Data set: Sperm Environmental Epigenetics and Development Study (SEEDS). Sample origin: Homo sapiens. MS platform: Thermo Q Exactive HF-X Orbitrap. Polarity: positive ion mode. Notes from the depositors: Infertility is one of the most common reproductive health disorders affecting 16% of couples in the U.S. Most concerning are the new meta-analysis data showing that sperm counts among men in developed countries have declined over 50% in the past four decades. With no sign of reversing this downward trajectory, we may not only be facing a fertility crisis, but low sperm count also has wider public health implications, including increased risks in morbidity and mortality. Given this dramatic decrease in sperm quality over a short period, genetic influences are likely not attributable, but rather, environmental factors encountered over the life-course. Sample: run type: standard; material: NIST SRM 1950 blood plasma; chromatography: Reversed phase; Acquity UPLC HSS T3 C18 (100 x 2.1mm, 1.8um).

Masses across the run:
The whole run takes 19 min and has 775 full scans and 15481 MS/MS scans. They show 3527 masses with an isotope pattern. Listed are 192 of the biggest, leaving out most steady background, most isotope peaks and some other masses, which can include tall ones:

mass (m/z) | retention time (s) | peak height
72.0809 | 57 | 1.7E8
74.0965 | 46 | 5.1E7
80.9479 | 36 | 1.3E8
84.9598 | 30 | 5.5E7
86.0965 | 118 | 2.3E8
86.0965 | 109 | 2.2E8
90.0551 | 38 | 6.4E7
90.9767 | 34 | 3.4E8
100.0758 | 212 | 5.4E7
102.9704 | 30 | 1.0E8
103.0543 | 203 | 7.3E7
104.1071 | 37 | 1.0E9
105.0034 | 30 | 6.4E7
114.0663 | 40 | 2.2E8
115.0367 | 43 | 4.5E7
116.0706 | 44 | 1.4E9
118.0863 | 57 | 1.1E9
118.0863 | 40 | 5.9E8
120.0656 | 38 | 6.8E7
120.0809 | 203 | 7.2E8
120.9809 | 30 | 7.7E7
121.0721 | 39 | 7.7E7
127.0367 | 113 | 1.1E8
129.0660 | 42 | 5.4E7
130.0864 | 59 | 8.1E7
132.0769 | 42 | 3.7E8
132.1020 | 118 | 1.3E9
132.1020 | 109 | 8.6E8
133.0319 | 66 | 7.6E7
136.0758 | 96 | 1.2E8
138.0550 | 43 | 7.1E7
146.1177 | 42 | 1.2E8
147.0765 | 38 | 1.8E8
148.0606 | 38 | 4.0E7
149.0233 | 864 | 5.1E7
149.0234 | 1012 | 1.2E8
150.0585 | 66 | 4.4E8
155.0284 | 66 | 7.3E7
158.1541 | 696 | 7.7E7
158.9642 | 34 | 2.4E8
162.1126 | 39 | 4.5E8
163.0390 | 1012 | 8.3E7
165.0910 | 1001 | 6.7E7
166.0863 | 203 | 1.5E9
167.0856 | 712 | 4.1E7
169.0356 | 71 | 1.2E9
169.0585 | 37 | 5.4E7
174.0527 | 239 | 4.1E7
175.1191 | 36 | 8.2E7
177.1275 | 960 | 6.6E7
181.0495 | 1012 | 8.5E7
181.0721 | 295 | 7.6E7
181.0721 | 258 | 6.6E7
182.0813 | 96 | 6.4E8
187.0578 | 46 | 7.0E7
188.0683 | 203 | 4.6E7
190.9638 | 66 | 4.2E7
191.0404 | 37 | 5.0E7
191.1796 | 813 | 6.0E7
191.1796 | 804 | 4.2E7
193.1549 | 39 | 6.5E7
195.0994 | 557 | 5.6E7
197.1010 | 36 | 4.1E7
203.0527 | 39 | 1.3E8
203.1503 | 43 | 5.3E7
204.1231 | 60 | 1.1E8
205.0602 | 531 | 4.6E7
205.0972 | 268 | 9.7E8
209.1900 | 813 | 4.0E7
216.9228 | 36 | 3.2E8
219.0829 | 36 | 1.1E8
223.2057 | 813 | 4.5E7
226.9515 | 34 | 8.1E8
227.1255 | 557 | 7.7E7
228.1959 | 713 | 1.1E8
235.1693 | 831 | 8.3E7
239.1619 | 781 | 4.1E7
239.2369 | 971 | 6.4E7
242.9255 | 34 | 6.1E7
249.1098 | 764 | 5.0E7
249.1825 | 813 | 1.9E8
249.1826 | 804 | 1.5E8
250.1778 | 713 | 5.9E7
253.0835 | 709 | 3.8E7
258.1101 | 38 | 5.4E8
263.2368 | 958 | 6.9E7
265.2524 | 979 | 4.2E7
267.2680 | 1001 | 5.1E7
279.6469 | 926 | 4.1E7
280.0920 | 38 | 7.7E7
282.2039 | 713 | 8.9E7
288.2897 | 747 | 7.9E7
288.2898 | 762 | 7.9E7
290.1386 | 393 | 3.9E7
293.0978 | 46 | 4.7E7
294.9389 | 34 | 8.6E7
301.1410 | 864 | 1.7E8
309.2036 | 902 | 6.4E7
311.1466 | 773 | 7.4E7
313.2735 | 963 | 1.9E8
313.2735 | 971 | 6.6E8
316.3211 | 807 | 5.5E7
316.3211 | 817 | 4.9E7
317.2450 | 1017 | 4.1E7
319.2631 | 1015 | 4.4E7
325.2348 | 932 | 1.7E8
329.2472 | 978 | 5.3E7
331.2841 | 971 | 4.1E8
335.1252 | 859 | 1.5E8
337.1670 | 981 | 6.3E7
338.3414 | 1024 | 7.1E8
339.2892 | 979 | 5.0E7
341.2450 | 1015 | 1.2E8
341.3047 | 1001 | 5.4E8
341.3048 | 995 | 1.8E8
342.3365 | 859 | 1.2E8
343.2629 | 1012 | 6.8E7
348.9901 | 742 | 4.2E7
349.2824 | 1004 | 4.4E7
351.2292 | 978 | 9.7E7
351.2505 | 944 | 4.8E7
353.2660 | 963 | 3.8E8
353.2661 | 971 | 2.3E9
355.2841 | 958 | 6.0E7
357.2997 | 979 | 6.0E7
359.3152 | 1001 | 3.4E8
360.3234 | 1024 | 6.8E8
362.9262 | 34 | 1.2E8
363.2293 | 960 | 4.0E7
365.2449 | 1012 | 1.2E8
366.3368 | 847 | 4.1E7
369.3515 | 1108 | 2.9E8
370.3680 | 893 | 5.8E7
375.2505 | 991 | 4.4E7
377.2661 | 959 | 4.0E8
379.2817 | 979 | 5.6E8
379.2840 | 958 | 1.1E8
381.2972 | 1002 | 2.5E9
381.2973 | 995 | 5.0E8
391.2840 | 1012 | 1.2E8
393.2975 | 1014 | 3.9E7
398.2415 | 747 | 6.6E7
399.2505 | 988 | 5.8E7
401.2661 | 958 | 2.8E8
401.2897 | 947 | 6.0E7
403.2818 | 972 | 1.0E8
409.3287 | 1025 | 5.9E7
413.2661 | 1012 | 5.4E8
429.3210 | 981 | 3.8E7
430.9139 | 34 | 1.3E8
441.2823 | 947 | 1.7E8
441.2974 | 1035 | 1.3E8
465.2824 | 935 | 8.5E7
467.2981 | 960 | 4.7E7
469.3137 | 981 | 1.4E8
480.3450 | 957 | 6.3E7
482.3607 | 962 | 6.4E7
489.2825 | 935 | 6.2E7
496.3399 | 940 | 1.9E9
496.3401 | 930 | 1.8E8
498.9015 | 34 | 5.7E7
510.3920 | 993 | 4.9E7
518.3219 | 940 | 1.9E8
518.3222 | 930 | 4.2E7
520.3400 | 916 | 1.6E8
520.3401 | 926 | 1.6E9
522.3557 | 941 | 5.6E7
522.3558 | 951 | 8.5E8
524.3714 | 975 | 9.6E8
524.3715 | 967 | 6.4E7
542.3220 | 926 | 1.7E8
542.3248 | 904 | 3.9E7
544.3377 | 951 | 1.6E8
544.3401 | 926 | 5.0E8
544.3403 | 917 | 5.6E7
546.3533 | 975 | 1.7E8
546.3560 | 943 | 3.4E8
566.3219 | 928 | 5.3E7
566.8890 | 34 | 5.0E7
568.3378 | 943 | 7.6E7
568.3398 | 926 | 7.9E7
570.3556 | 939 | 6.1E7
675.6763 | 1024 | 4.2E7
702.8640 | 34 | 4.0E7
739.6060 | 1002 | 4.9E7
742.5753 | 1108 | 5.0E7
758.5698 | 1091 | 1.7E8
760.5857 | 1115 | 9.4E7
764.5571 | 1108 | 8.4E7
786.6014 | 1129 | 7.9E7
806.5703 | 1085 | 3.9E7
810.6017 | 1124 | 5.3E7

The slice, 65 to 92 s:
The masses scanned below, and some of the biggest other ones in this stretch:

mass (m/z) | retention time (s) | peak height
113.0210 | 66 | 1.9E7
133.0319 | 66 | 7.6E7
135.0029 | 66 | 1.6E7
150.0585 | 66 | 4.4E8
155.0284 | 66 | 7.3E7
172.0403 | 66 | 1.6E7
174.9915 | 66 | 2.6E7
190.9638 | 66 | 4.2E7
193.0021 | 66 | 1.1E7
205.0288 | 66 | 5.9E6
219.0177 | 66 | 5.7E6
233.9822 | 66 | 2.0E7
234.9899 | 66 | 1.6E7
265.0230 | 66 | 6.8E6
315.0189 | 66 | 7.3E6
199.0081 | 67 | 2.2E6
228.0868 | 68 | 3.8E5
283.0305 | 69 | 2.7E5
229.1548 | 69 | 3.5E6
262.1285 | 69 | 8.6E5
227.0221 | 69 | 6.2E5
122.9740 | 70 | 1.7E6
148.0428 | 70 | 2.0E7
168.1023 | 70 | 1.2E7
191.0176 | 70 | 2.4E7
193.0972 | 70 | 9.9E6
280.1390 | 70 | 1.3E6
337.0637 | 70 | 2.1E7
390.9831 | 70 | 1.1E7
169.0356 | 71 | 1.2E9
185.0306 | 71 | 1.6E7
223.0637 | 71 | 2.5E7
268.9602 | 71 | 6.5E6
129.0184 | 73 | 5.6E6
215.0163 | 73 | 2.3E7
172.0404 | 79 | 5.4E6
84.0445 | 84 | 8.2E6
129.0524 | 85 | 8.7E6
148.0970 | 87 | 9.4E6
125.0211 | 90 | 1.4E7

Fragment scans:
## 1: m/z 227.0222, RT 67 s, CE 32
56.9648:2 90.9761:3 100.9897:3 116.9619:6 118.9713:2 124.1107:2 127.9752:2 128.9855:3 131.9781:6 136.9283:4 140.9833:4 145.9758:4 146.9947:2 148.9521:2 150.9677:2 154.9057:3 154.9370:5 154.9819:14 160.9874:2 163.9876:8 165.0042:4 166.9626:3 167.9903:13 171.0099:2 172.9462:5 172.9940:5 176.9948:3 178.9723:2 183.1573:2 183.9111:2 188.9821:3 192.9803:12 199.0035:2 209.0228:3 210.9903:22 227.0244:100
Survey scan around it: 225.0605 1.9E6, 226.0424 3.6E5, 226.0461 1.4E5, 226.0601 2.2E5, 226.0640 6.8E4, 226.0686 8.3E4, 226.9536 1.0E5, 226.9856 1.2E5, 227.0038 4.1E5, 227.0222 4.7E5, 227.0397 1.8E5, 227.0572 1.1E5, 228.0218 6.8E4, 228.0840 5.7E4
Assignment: Likely inorganic or metal-containing ion. Estimated probability 0.80. The spectrum may be mixed.

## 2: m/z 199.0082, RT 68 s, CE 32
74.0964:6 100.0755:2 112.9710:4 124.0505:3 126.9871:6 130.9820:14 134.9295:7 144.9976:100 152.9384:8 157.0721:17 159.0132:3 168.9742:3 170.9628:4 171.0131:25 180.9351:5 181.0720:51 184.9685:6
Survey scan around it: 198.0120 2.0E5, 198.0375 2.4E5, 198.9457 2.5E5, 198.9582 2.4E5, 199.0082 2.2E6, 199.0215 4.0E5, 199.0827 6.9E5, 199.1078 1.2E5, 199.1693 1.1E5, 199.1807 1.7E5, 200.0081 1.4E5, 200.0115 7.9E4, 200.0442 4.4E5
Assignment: No confident match or formula. The spectrum may be mixed.

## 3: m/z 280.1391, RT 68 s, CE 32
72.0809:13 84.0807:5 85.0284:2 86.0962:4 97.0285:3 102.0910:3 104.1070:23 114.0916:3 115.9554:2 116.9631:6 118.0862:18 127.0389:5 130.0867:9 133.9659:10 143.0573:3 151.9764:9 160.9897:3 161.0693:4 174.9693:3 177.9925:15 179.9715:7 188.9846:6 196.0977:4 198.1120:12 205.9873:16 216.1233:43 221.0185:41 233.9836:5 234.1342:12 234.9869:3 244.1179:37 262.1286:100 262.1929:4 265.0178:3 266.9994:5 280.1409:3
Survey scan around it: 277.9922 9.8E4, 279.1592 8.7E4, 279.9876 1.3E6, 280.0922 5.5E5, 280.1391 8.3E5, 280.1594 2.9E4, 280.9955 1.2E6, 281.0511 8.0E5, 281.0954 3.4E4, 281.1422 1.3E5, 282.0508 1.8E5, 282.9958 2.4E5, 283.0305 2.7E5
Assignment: C11H22NO7+; most likely C11H21NO7 as [M+H]+. No structure assigned. Estimated probability 0.96. Likely class: Carboxylic acids and derivatives.
Ranked candidates for C11H21NO7 [M+H]+:
N-(1-Deoxy-1-fructosyl)valine, CC(C)C(NCC1(O)OC(CO)C(O)C1O)C(=O)O: 0.06
N-(1-deoxy-fructopyranos-1-yl)-valine betaine, CC(C)C(NCC1(O)OCC(O)C(O)C1O)C(=O)O: 0.06
CC(C)C(NC(C=O)C(O)C(O)C(O)CO)C(=O)O: 0.05
CC(C)C(NCC(=O)C(O)C(O)C(O)CO)C(=O)O: 0.05
other: 0.78
Peak assignments:
280.1409: C11H22NO7+ precursor
262.1286: C11H20NO6+ (loss of H2O)
244.1179: C11H18NO5+ (loss of 2 H2O)
234.1342: C10H20NO5+ (loss of CH2O2)
216.1233: C10H18NO4+ (loss of CH2O2 + H2O)
198.1120: C10H16NO3+
130.0867: C6H12NO2+ (loss of C5H10O5)
127.0389: C6H7O3+
118.0862: C5H12NO2+ (loss of C6H10O5)
104.1070: C5H14NO+ (loss of C6H8O6)
86.0962: C5H12N+ (loss of C6H10O7)
84.0807: C5H10N+ (loss of C6H12O7)
72.0809: C4H10N+

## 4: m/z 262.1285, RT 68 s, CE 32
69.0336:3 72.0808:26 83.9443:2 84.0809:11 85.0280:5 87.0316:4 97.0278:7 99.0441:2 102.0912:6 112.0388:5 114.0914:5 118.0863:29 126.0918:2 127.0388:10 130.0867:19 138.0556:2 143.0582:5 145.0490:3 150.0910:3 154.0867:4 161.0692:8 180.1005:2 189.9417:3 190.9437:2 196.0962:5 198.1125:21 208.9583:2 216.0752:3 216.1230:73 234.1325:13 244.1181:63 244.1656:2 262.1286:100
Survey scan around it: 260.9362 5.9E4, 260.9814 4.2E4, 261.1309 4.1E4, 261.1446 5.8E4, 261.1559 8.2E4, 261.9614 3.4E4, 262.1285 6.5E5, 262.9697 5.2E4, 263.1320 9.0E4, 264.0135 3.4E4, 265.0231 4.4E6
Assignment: Comes out with scan 3, and together they fit one molecule, C11H21NO7, as [M+H]+ there and [M+H-H2O]+ here. So this ion is probably C11H20NO6+.
Peak assignments:
262.1286: C11H20NO6+ precursor
244.1181: C11H18NO5+ (loss of H2O)
216.1230: C10H18NO4+ (loss of CH2O2)
198.1125: C10H16NO3+ (loss of CH2O2 + H2O)
196.0962: C10H14NO3+
154.0867: C8H12NO2+ (loss of C3H8O4)
150.0910: C9H12NO+
130.0867: C6H12NO2+ (loss of C5H8O4)
127.0388: C6H7O3+ (loss of C5H13NO3)
118.0863: C5H12NO2+ (loss of C6H8O4)
114.0914: C6H12NO+ (loss of C5H8O5)
112.0388: C5H6NO2+ (loss of C6H14O4)
102.0912: C5H12NO+ (loss of C6H8O5)
97.0278: C5H5O2+ (loss of C6H15NO4)
85.0280: C4H5O2+ (loss of C7H15NO4)
84.0809: C5H10N+ (loss of C6H10O6)
72.0808: C4H10N+ (loss of C7H10O6)

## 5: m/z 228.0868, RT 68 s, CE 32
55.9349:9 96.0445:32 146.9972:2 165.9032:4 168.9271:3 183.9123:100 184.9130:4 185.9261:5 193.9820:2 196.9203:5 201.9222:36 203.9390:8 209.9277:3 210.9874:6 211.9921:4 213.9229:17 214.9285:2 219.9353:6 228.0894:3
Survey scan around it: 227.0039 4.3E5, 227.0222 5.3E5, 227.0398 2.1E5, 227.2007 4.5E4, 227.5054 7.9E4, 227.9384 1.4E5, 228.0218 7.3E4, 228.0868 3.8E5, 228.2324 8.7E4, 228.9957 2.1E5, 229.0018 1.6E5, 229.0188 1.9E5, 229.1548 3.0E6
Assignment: The ion is C10H14NO5+. A better scan would help confirm this. Some main peaks are unassigned, so the spectrum may be mixed. The spectrum may be mixed.

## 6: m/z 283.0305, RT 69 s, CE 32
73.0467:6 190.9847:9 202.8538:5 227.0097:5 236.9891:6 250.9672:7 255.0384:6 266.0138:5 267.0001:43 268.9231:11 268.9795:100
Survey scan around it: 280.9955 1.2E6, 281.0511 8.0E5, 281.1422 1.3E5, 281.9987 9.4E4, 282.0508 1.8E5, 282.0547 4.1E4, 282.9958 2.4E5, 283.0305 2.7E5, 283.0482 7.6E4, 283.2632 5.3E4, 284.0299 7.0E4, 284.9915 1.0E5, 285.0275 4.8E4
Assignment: Likely inorganic or metal-containing ion. Estimated probability 0.80. The spectrum may be mixed.

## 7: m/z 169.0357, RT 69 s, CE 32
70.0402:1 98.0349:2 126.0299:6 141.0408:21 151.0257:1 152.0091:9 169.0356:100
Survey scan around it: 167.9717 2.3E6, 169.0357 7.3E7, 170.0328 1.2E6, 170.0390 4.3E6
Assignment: Level 2: Uric acid | C5H4N4O3 | [M+H]+ | O=c1[nH]c(=O)c2[nH]c(=O)[nH]c2[nH]1. (Imidazopyrimidines).
Peak assignments:
169.0356: C5H5N4O3+ precursor
151.0257: C5H3N4O2+ (loss of H2O)
141.0408: C4H5N4O2+ (loss of CO)
126.0299: C4H4N3O2+ (loss of HNCO)
98.0349: C3H4N3O+ (loss of C2HNO2)

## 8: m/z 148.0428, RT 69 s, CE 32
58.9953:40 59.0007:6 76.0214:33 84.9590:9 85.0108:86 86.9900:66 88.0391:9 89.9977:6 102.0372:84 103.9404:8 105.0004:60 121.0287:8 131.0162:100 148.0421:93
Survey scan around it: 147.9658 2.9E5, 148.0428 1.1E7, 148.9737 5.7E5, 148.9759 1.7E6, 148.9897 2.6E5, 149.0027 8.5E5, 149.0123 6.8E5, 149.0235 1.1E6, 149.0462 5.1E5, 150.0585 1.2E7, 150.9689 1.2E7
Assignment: The ion is C5H10NO2S+. Estimated probability 1.00. Likely class: Carboxylic acids and derivatives.
Peak assignments:
148.0421: C5H10NO2S+ precursor
131.0162: C5H7O2S+ (loss of NH3)
105.0004: C3H5O2S+ (loss of C2H5N)
102.0372: C4H8NS+ (loss of CH2O2)
88.0391: C3H6NO2+ (loss of C2H4S)
86.9900: C3H3OS+ (loss of C2H7NO)
85.0108: C4H5S+ (loss of CH5NO2)
76.0214: C2H6NS+ (loss of C3H4O2)
58.9953: C2H3S+ (loss of C3H7NO2)

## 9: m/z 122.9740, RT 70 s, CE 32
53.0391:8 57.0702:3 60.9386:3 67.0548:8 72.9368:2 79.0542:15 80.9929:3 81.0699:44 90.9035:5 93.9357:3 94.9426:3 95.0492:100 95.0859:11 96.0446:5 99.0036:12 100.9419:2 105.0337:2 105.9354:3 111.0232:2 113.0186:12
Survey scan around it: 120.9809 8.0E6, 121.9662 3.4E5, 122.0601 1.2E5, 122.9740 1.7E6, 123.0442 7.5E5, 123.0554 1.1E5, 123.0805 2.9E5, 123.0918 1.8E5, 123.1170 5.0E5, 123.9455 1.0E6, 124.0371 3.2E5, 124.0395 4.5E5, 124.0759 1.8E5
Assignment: No confident match or formula. The spectrum may be mixed.

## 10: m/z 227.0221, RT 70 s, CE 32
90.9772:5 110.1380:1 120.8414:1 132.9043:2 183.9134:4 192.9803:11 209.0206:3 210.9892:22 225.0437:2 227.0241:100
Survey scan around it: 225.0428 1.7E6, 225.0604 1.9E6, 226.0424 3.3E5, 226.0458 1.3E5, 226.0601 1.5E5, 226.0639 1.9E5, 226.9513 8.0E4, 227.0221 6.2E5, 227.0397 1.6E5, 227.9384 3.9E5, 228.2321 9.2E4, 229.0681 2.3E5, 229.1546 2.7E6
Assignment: Likely inorganic or metal-containing ion. Estimated probability 0.80.

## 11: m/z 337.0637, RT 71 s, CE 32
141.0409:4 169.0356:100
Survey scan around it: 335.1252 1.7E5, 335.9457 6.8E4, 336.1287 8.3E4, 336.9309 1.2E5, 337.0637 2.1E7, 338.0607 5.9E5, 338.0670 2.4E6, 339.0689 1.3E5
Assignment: Comes out with scan 7, and the two masses fit one molecule, C5H4N4O3, as [M+H]+ there and [2M+H]+ here. The ion is then C10H9N8O6+.
Peak assignments:
169.0356: C5H5N4O3+ (loss of C5H4N4O3)

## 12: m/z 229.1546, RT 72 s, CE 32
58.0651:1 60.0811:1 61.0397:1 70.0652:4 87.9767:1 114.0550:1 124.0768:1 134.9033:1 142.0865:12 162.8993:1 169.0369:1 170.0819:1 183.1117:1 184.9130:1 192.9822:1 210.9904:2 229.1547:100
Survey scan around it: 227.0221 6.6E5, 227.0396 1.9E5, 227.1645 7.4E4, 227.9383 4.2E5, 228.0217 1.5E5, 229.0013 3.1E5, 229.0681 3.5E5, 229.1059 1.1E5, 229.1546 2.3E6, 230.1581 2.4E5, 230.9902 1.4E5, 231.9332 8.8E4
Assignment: [M]+ of C11H21N2O3; best candidate, uncertain: Tmap, CC(C(=O)N1CCCC1C(=O)[O-])[N+](C)(C)C. Estimated probability 0.68.
Ranked candidates for C11H20N2O3 [M]+:
Tmap, CC(C(=O)N1CCCC1C(=O)[O-])[N+](C)(C)C: 0.68
other: 0.32
Peak assignments:
229.1547: C11H21N2O3+ precursor
170.0819: C8H12NO3+ (loss of C3H9N)
142.0865: C7H12NO2+ (loss of C4H9NO)
124.0768: C7H10NO+ (loss of C4H11NO2)
114.0550: C5H8NO2+ (loss of C6H13NO)
70.0652: C4H8N+ (loss of C7H13NO3)
60.0811: C3H10N+ (loss of C8H11NO3)
58.0651: C3H8N+ (loss of C8H13NO3)

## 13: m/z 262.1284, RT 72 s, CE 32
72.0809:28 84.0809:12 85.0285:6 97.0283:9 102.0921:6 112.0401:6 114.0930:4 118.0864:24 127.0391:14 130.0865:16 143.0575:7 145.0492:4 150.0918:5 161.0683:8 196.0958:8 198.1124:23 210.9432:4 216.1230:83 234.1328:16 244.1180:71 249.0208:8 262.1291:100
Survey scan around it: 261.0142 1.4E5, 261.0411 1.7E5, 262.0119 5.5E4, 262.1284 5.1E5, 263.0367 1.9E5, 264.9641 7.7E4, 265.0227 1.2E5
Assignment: Elutes with scan 3, and together they fit one molecule, C11H21NO7, as [M+H]+ there and [M+H-H2O]+ here. That would make the ion C11H20NO6+.
Peak assignments:
262.1291: C11H20NO6+ precursor
244.1180: C11H18NO5+ (loss of H2O)
234.1328: C10H20NO5+ (loss of CO)
216.1230: C10H18NO4+ (loss of CH2O2)
198.1124: C10H16NO3+ (loss of CH2O2 + H2O)
150.0918: C9H12NO+
145.0492: C6H9O4+ (loss of C5H11NO2)
130.0865: C6H12NO2+ (loss of C5H8O4)
127.0391: C6H7O3+ (loss of C5H13NO3)
118.0864: C5H12NO2+ (loss of C6H8O4)
112.0401: C5H6NO2+ (loss of C6H14O4)
102.0921: C5H12NO+ (loss of C6H8O5)
97.0283: C5H5O2+ (loss of C6H15NO4)
85.0285: C4H5O2+ (loss of C7H15NO4)
84.0809: C5H10N+ (loss of C6H10O6)
72.0809: C4H10N+ (loss of C7H10O6)

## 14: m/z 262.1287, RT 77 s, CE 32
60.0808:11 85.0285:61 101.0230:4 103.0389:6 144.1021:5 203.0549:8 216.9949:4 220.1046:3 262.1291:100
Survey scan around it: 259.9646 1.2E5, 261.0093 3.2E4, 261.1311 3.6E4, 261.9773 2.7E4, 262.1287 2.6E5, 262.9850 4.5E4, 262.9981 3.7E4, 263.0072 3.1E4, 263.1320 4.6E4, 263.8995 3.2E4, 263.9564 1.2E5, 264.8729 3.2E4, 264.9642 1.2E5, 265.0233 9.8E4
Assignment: Appears at about the same time as scan 3, and the two masses fit one molecule, C11H21NO7, as [M+H]+ there and [M+H-H2O]+ here. Going by this scan only: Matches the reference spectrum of CAR 4:1;O2: C11H19NO6, ion [M+H]+. Belongs to acylcarnitine.
Peak assignments:
262.1291: C11H20NO6+ precursor
203.0549: C8H11O6+ (loss of C3H9N)
144.1021: C7H14NO2+ (loss of C4H6O4)
103.0389: C4H7O3+ (loss of C7H13NO3)
101.0230: C4H5O3+ (loss of C7H15NO3)
85.0285: C4H5O2+ (loss of C7H15NO4)
60.0808: C3H10N+

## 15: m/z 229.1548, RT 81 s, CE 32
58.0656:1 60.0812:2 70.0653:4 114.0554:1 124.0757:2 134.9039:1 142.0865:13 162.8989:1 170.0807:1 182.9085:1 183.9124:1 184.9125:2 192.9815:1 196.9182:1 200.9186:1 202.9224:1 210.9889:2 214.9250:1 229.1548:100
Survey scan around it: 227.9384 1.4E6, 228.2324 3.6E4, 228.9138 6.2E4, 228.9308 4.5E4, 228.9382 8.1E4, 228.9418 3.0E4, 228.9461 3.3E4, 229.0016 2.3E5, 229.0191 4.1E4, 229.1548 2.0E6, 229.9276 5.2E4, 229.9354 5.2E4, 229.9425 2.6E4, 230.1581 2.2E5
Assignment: [M]+ of C11H21N2O3, probably Tmap, CC(C(=O)N1CCCC1C(=O)[O-])[N+](C)(C)C. Estimated probability 0.70.
Ranked candidates for C11H20N2O3 [M]+:
Tmap, CC(C(=O)N1CCCC1C(=O)[O-])[N+](C)(C)C: 0.70
other: 0.30
Peak assignments:
229.1548: C11H21N2O3+ precursor
170.0807: C8H12NO3+ (loss of C3H9N)
142.0865: C7H12NO2+ (loss of C4H9NO)
124.0757: C7H10NO+ (loss of C4H11NO2)
114.0554: C5H8NO2+ (loss of C6H13NO)
70.0653: C4H8N+ pyrrolinium (proline/pyrrolidine immonium)
60.0812: C3H10N+ protonated trimethylamine
58.0656: C3H8N+ (loss of C8H13NO3)

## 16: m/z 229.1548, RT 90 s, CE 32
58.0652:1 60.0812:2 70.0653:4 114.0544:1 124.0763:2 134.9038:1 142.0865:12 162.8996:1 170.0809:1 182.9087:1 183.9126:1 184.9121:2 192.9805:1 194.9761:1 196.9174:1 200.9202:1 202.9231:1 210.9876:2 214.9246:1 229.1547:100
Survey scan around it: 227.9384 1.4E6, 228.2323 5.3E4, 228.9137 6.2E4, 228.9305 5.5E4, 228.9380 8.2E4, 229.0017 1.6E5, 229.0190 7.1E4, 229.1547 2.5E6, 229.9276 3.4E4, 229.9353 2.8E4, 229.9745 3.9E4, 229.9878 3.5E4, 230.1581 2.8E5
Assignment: [M]+ of C11H21N2O3, probably Tmap, CC(C(=O)N1CCCC1C(=O)[O-])[N+](C)(C)C. Estimated probability 0.70.
Ranked candidates for C11H20N2O3 [M]+:
Tmap, CC(C(=O)N1CCCC1C(=O)[O-])[N+](C)(C)C: 0.70
other: 0.30
Peak assignments:
229.1547: C11H21N2O3+ precursor
170.0809: C8H12NO3+ (loss of C3H9N)
142.0865: C7H12NO2+ (loss of C4H9NO)
124.0763: C7H10NO+ (loss of C4H11NO2)
114.0544: C5H8NO2+ (loss of C6H13NO)
70.0653: C4H8N+ pyrrolinium (proline/pyrrolidine immonium)
60.0812: C3H10N+ protonated trimethylamine
58.0652: C3H8N+ (loss of C8H13NO3)

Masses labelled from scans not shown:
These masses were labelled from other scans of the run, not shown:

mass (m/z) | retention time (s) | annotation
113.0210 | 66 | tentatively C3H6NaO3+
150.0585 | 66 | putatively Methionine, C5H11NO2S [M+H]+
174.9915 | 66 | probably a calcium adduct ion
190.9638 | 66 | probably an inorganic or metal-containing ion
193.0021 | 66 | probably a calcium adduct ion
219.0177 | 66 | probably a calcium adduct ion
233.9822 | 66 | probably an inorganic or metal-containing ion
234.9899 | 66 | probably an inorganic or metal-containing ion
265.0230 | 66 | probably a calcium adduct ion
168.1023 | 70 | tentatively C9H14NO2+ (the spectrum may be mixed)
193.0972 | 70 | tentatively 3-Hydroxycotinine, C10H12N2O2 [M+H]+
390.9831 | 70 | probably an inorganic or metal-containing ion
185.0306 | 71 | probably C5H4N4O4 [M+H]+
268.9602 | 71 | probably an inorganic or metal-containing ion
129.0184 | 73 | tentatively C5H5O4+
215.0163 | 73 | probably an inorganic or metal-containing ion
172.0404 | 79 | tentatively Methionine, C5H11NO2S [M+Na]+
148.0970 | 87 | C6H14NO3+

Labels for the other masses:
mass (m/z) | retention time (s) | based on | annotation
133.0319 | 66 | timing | probably [M+H-NH3]+ of the molecule that gives 150.0585 (putatively Methionine)
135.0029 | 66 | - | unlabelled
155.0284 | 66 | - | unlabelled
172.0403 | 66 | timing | probably [M+Na]+ of the molecule that gives 150.0585 (putatively Methionine)
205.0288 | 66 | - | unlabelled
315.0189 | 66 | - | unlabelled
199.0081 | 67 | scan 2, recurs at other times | unlabelled (perhaps background, or a peak's tail)
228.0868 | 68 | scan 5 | probably C10H14NO5+ (the spectrum may be mixed)
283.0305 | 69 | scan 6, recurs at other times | probably an inorganic or metal-containing ion (perhaps background, or a peak's tail)
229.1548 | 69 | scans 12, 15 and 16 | likely Tmap, C11H21N2O3 [M]+
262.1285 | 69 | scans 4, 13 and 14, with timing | putatively CAR 4:1;O2, C11H19NO6 [M+H]+, though it may just be [M+H-H2O]+ of the molecule that gives 280.1390 (C11H21NO7)
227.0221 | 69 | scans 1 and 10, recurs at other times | probably an inorganic or metal-containing ion (perhaps background, or a peak's tail)
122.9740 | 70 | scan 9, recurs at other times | unlabelled (perhaps background, or a peak's tail)
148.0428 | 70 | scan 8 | C5H10NO2S+
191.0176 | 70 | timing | probably [M+Na]+ of the molecule that gives 169.0356 (putatively Uric acid)
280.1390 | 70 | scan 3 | probably C11H21NO7 [M+H]+
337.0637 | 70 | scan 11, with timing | probably [2M+H]+ of the molecule that gives 169.0356 (putatively Uric acid)
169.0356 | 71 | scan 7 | putatively Uric acid, C5H4N4O3 [M+H]+
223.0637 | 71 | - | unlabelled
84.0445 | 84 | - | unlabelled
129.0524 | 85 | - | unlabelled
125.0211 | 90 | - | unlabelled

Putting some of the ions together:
- At 66 s, 3 masses probably come from one molecule, putatively Methionine (C5H11NO2S): 150.0585 [M+H]+, 172.0403 [M+Na]+ and 133.0319 [M+H-NH3]+.
- At 71 s, 3 masses probably come from one molecule, putatively Uric acid (C5H4N4O3): 169.0356 [M+H]+, 191.0176 [M+Na]+ and 337.0637 [2M+H]+.